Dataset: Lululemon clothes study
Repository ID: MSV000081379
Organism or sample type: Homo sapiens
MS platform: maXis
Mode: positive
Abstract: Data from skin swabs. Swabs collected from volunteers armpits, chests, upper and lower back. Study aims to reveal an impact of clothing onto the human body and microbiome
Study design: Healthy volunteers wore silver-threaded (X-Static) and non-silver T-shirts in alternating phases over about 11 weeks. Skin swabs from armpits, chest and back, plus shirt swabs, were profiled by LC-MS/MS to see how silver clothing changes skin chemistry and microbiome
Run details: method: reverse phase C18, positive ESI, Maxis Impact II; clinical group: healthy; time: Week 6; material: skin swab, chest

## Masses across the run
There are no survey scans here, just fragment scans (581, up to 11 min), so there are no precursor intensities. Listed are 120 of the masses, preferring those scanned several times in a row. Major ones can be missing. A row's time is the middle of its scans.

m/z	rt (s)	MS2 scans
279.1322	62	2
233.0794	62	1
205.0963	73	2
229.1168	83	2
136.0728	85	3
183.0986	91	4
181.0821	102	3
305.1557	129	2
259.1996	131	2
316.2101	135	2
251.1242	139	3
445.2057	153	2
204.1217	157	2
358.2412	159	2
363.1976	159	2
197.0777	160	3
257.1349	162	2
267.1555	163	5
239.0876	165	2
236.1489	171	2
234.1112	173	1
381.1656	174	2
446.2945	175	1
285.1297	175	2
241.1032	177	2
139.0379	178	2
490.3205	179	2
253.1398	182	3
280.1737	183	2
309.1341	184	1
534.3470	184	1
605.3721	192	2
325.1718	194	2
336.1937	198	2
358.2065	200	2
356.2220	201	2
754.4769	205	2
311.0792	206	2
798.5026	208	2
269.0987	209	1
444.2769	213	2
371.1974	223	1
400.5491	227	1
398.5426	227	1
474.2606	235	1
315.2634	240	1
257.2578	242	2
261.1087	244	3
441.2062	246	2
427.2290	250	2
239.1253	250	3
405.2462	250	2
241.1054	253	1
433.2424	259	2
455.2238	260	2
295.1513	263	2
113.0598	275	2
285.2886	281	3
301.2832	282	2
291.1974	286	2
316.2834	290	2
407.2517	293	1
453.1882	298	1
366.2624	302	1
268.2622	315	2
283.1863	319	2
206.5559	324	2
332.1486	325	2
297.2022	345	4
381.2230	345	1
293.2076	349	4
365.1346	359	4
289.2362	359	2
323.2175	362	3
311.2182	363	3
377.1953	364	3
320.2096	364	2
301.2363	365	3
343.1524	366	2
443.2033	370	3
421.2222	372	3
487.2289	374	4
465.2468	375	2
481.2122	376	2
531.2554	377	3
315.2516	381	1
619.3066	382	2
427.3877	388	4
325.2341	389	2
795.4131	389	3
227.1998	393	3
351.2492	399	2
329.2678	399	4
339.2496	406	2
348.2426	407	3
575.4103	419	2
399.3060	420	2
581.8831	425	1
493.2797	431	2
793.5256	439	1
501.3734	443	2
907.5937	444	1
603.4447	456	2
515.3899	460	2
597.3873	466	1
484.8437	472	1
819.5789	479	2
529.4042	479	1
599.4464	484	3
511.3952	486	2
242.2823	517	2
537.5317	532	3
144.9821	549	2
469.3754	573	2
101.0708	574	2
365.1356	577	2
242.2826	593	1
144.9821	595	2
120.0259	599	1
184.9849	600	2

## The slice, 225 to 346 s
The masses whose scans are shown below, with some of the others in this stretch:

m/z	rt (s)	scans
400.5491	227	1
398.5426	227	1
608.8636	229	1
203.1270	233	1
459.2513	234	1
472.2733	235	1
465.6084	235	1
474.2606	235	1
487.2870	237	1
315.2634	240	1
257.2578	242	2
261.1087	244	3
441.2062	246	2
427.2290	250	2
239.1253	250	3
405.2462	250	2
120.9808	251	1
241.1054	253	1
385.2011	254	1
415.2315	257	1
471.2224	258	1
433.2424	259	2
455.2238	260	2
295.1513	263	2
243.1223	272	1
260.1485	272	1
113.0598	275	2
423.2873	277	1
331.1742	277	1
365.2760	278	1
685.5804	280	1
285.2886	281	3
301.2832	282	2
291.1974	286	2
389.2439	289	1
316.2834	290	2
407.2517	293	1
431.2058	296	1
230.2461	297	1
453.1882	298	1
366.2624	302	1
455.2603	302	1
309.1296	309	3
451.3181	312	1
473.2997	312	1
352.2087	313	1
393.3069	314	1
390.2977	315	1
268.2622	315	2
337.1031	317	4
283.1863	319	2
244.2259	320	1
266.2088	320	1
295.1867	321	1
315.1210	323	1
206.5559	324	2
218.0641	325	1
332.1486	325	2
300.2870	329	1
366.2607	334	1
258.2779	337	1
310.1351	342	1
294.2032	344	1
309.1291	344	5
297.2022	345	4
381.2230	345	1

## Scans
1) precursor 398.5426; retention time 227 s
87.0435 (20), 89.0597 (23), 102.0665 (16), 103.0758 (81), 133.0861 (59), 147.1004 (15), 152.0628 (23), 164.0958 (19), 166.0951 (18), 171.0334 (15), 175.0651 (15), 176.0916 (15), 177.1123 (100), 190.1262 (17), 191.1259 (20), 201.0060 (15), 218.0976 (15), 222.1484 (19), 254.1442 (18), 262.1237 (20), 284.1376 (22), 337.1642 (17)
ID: Small ions: 89.0597 C4H9O2+, 87.0435 C4H7O2+. Possible markers: 89.0597 (polyethylene glycol unit). No formula scored well. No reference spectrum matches.

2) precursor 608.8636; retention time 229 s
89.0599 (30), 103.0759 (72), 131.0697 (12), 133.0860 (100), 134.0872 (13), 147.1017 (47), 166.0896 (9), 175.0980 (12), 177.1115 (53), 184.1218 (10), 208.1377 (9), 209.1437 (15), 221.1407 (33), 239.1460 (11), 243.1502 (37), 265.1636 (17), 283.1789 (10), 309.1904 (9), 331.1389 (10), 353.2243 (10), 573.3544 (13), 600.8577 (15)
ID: Small ions: 89.0599 C4H9O2+. Possible markers: 89.0599 (polyethylene glycol unit). No formula scored well. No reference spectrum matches.

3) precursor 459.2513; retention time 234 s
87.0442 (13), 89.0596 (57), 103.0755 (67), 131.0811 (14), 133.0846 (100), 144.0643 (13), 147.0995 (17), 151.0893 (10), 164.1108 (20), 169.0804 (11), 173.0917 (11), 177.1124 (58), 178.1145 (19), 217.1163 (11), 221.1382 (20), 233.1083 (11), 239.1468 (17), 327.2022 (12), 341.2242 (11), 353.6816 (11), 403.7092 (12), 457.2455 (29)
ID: Small ions: 89.0596 C4H9O2+, 87.0442 C4H7O2+. Possible markers: 89.0596 (polyethylene glycol unit). Ranked ion formulas (unconfirmed): C22H39N2O6S+, score 0.10. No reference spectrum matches.

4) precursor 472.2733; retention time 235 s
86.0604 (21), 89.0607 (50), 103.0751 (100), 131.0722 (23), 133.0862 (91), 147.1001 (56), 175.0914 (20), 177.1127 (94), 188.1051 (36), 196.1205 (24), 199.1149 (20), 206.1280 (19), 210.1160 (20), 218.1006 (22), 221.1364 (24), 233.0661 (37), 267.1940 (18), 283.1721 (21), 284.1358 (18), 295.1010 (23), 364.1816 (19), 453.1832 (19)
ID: Best ion formula, uncertain: C20H42NO11+.
Peaks: 86.0604: C4H8NO+ | 89.0607: C4H9O2+ | 103.0751: C5H11O2+ | 131.0722: C6H11O3+ | 133.0862: C6H13O3+ | 147.1001: C7H15O3+ | 177.1127: C8H17O4+ | 218.1006: C9H16NO5+ | 221.1364: C10H21O5+ | 233.0661: C9H13O7+ | 283.1721: C12H27O7+ | 284.1358: C10H22NO8+

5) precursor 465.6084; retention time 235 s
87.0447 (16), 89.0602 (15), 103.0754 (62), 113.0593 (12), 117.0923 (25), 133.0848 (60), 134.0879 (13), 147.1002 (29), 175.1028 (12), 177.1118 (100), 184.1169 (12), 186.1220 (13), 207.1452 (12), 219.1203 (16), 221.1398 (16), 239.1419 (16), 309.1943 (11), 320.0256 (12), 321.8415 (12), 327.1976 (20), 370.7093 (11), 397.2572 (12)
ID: Small ions: 89.0602 C4H9O2+, 87.0447 C4H7O2+. Possible markers: 89.0602 (polyethylene glycol unit). No formula scored well. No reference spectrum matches.

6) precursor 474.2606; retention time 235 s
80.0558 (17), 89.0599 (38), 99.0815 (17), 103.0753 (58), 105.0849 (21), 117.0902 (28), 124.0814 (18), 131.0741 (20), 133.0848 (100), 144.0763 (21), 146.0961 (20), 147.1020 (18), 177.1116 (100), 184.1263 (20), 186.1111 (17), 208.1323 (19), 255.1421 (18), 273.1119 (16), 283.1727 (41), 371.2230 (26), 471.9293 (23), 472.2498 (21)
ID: Small ions: 89.0599 C4H9O2+. Possible markers: 89.0599 (polyethylene glycol unit). Ranked ion formulas (unconfirmed): C23H41NO7P+, score 0.25. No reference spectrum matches.

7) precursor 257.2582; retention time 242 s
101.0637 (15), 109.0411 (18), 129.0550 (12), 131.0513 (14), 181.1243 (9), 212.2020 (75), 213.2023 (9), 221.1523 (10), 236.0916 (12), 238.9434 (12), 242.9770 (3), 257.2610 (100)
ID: The ion is C15H33N2O+. A better scan would help confirm this.

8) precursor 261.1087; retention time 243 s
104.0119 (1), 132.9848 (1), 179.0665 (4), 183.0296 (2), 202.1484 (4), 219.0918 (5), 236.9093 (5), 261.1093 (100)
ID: Best ion formula, uncertain: C13H18NaO4+. Another ion of the same compound would help confirm this.

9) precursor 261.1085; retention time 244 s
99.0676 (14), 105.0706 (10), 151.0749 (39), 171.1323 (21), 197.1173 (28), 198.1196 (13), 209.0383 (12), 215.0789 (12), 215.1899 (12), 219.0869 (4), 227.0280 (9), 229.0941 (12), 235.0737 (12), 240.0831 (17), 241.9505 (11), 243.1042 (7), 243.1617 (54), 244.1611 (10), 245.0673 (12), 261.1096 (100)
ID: Best ion formula, uncertain: C13H18NaO4+. Another ion of the same compound would help confirm this. Some main peaks are unassigned, so the spectrum may be mixed.

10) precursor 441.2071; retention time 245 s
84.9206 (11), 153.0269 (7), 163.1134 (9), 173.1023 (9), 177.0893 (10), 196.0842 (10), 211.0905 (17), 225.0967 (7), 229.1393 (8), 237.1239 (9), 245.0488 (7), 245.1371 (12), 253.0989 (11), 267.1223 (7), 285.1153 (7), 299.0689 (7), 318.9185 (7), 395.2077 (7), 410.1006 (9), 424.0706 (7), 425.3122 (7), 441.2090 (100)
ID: The ion is C20H34NaO9+. Another ion of the same compound would help confirm this.

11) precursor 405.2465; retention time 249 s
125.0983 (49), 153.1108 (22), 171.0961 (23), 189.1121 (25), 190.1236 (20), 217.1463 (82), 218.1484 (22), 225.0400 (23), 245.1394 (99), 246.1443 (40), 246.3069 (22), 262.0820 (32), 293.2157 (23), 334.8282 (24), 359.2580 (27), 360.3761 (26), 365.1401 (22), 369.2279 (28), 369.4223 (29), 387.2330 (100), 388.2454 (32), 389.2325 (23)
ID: The ion is C20H37O8+. A better scan would help confirm this. Some main peaks are unassigned, so the spectrum may be mixed.

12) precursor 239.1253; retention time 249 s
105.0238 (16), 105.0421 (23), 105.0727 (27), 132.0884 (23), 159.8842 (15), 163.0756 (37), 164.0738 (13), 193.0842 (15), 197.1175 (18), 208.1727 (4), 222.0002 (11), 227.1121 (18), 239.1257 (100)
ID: The ion is C13H19O4+. A better scan would help confirm this.

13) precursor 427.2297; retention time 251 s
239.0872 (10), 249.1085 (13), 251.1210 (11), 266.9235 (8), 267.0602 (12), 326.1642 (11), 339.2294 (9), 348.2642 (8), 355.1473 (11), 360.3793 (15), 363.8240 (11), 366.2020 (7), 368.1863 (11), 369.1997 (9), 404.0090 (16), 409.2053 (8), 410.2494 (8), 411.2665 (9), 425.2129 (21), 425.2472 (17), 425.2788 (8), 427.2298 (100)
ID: The ion is C20H36NaO8+. Another ion of the same compound would help confirm this.

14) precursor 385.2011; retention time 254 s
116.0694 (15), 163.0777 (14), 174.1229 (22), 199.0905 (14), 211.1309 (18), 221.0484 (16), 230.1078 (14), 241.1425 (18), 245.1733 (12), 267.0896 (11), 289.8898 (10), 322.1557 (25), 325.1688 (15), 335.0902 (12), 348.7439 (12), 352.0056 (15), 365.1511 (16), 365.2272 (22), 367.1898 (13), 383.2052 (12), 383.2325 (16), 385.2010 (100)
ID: Mass differences fit H2O to 367.1898. Small ions: 116.0694 C5H10NO2+. No formula scored well. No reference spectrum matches.

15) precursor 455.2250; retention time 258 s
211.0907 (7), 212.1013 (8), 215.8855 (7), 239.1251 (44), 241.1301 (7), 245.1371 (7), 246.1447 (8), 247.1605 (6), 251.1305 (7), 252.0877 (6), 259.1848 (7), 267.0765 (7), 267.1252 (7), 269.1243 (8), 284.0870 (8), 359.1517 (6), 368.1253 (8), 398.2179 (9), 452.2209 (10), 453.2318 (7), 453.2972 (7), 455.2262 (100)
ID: Best ion formula, uncertain: C21H36NaO9+. Another ion of the same compound would help confirm this.

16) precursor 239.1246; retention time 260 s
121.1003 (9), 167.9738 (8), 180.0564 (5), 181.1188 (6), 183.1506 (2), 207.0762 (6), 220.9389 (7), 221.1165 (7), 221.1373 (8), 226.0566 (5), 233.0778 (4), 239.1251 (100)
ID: The ion is C11H20NaO4+. Another ion of the same compound would help confirm this.

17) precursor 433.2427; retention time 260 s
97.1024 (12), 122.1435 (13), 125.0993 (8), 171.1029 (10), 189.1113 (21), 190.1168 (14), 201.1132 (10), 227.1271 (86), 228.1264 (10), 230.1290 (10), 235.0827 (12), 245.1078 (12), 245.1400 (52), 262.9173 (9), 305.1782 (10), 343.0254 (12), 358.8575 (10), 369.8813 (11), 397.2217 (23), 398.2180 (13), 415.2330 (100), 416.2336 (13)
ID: Best ion formula, uncertain: C21H37O9+.
Peaks: 97.1024: C7H13+ | 171.1029: C9H15O3+ | 189.1113: C9H17O4+ | 201.1132: C10H17O4+ | 227.1271: C12H19O4+ | 235.0827: C9H15O7+ | 245.1400: C12H21O5+ | 305.1782: C18H25O4+ | 397.2217: C21H33O7+ (2 H2O lost) | 415.2330: C21H35O8+ (H2O lost)

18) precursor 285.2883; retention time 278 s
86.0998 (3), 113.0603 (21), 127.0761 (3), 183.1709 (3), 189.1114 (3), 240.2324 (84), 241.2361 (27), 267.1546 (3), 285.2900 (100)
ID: Likely formula C17H36N2O ([M+H]+, ion C17H37N2O+). A better scan would help confirm this.
Ranked candidates for C17H36N2O [M+H]+: N-[2-(dimethylamino)ethyl]tridecanamide, CCCCCCCCCCCCC(=O)NCCN(C)C: 11% | N-[3-(Dimethylamino)propyl]dodecanamide, CCCCCCCCCCCC(=O)NCCCN(C)C: 6% | N-[3-(ethylamino)propyl]dodecanamide, CCCCCCCCCCCC(=O)NCCCNCC: 5% | something else: 78%
Peaks: 240.2324: C15H30NO+ (C2H7N lost) | 285.2900: precursor

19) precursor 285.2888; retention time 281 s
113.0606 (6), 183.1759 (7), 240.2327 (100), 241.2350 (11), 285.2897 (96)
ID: Likely formula C17H36N2O ([M+H]+, ion C17H37N2O+). A better scan would help confirm this.
Ranked candidates for C17H36N2O [M+H]+: N-[2-(dimethylamino)ethyl]tridecanamide, CCCCCCCCCCCCC(=O)NCCN(C)C: 6% | N-[3-(Dimethylamino)propyl]dodecanamide, CCCCCCCCCCCC(=O)NCCCN(C)C: 4% | N-[3-(ethylamino)propyl]dodecanamide, CCCCCCCCCCCC(=O)NCCCNCC: 4% | something else: 86%
Peaks: 183.1759: C12H23O+ | 240.2327: C15H30NO+ (C2H7N lost) | 285.2897: precursor

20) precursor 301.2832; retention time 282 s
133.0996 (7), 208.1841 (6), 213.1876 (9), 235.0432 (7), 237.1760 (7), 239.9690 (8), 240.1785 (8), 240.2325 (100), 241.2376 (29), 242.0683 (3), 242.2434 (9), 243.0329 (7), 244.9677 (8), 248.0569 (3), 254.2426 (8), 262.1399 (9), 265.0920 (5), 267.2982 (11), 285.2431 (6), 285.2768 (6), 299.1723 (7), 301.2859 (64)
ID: Best ion formula, uncertain: C17H37N2O2+.
Peaks: 133.0996: C10H13+ | 240.2325: C15H30NO+ (C2H7NO lost) | 301.2859: precursor

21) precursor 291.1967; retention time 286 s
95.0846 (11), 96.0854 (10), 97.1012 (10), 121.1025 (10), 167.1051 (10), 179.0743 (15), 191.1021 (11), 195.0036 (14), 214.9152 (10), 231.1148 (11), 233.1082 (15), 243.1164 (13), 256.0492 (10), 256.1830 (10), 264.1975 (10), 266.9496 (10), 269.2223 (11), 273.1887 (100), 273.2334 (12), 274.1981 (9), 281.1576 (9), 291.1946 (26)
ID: Best ion formula, uncertain: C18H27O3+. A better scan would help confirm this.

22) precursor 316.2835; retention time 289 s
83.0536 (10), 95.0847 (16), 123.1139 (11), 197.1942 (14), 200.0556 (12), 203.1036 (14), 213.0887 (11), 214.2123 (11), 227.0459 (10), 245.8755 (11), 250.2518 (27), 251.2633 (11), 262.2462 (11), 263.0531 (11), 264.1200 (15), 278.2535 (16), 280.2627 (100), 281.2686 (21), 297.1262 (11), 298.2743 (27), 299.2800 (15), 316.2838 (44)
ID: Best ion formula, uncertain: C18H38NO3+.
Peaks: 95.0847: C7H11+ | 250.2518: C17H32N+ | 280.2627: C18H34NO+ (2 H2O lost) | 298.2743: C18H36NO2+ (H2O lost) | 316.2838: precursor

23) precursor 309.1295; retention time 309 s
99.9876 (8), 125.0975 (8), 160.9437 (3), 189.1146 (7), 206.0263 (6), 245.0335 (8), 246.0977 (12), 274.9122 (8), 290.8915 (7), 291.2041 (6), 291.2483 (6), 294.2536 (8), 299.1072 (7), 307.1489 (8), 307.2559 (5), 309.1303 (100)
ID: Best ion formula, uncertain: C14H22NaO6+. Another ion of the same compound would help confirm this.

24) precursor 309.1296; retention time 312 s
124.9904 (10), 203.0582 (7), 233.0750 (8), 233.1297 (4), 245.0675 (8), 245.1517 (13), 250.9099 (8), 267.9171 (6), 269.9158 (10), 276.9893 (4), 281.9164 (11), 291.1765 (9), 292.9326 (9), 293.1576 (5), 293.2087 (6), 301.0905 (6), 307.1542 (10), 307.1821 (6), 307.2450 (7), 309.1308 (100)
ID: Best ion formula, uncertain: C14H22NaO6+. Another ion of the same compound would help confirm this.

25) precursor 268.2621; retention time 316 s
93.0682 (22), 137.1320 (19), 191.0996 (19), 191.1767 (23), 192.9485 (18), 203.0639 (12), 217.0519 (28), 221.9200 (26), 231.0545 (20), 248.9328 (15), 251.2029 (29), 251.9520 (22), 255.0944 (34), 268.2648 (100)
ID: Best ion formula, uncertain: C17H34NO+. A better scan would help confirm this.

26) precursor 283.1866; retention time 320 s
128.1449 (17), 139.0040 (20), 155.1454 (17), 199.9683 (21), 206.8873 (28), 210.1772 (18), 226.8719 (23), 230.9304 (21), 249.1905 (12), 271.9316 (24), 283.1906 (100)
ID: Best ion formula, uncertain: C14H28NaO4+. Another ion of the same compound would help confirm this. Some main peaks are unassigned, so the spectrum may be mixed.

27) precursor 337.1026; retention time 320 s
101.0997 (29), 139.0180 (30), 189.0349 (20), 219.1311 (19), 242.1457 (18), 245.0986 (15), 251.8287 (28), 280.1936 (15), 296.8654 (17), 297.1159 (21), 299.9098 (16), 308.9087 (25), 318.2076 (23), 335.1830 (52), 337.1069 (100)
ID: Best ion formula, uncertain: C18H18NaO5+. Another ion of the same compound would help confirm this. Some main peaks are unassigned, so the spectrum may be mixed.

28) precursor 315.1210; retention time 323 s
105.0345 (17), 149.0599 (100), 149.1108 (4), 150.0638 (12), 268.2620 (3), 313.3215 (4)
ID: Tentatively Diethylene glycol dibenzoate, O=C(OCCOCCOC(=O)c1ccccc1)c1ccccc1 (C18H18O5, [M+H]+). A better scan would help confirm this.
Ranked candidates for C18H18O5 [M+H]+: Diethylene glycol dibenzoate, O=C(OCCOCCOC(=O)c1ccccc1)c1ccccc1: 66% | something else: 34%
Peaks: 105.0345: C7H5O+ | 149.0599: C9H9O2+

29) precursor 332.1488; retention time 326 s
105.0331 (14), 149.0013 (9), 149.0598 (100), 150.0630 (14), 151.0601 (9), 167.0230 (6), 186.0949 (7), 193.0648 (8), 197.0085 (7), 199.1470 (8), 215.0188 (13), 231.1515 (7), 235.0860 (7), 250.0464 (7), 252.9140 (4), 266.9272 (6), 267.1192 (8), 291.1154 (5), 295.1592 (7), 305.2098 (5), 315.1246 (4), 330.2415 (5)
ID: Appears at about the same time as scan 28, and together they fit one molecule, C18H18O5, as [M+H]+ there and [M+NH4]+ here. So this ion is probably C18H22NO5+.
Peaks: 105.0331: C7H5O+ | 149.0598: C9H9O2+ | 151.0601: C5H11O5+ | 199.1470: C15H19+ | 315.1246: C18H19O5+ (NH3 lost)

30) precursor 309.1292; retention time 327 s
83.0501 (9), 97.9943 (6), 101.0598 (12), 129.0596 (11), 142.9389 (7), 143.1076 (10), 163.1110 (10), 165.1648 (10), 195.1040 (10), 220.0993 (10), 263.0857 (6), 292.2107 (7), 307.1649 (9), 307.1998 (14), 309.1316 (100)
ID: Best ion formula, uncertain: C14H22NaO6+. Another ion of the same compound would help confirm this.

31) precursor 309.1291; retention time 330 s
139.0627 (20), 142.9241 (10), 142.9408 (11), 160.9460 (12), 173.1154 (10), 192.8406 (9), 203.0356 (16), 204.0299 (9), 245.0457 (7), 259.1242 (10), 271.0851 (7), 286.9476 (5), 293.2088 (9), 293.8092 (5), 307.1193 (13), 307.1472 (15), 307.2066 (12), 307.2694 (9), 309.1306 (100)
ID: Best ion formula, uncertain: C14H22NaO6+. Another ion of the same compound would help confirm this.

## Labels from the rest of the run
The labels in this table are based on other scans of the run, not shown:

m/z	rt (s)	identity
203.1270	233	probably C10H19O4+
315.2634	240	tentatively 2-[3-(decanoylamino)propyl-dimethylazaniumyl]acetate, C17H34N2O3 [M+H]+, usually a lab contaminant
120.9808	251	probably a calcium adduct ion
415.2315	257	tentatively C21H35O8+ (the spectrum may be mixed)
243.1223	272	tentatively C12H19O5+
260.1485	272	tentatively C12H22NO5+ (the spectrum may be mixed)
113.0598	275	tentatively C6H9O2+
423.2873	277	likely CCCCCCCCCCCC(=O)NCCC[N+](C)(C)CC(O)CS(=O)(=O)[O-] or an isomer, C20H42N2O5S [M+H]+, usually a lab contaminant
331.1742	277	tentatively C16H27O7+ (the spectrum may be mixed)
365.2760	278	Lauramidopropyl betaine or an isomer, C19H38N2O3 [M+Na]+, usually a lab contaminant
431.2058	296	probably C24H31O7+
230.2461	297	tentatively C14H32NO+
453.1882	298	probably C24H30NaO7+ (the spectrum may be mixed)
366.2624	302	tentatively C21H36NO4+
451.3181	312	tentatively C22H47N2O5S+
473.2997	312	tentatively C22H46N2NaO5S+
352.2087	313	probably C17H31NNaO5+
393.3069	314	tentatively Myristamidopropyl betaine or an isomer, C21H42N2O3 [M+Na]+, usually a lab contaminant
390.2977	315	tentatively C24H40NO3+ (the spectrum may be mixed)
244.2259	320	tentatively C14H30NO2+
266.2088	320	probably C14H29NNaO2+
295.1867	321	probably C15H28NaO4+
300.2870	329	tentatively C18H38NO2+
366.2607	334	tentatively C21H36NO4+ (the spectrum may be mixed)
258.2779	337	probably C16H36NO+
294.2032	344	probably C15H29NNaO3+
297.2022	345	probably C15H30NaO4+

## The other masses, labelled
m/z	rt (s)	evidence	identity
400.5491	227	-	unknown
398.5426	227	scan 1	unknown
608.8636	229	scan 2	unknown
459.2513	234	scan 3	unknown
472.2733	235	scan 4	tentatively C20H42NO11+
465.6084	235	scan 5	unknown
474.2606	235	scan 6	unknown
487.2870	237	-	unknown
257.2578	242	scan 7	probably C15H33N2O+
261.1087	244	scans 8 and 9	tentatively C13H18NaO4+
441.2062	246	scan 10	probably C20H34NaO9+
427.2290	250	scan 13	probably C20H36NaO8+
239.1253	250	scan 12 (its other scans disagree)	probably C13H19O4+
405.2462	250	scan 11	probably C20H37O8+ (the spectrum may be mixed)
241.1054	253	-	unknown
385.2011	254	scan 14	unknown
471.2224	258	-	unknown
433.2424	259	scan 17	tentatively C21H37O9+
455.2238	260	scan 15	tentatively C21H36NaO9+
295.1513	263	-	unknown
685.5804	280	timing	probably [2M+H]+ of the molecule that gives 365.2760 (Lauramidopropyl betaine or an isomer), usually a lab contaminant
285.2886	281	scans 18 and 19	probably C17H36N2O [M+H]+
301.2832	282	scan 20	tentatively C17H37N2O2+
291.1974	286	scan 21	tentatively C18H27O3+
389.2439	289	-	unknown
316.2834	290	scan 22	tentatively C18H38NO3+
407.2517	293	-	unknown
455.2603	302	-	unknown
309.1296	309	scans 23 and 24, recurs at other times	tentatively C14H22NaO6+ (perhaps background, or a peak's tail)
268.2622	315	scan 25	tentatively C17H34NO+
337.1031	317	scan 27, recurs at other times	tentatively C18H18NaO5+ (the spectrum may be mixed) (perhaps background, or a peak's tail)
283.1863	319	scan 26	tentatively C14H28NaO4+ (the spectrum may be mixed)
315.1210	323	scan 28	tentatively Diethylene glycol dibenzoate, C18H18O5 [M+H]+, usually a lab contaminant
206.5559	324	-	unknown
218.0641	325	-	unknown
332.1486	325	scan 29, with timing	probably [M+NH4]+ of the molecule that gives 315.1210 (tentatively Diethylene glycol dibenzoate), usually a lab contaminant
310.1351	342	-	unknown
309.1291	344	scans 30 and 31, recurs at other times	tentatively C14H22NaO6+ (perhaps background, or a peak's tail)
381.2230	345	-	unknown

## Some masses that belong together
- At 278 s, 2 masses probably come from one molecule, Lauramidopropyl betaine or an isomer (C19H38N2O3), usually a lab contaminant: 365.2760 [M+Na]+ and 685.5804 [2M+H]+.
- At 323 s, 2 masses probably come from one molecule, tentatively Diethylene glycol dibenzoate (C18H18O5), usually a lab contaminant: 315.1210 [M+H]+ and 332.1486 [M+NH4]+.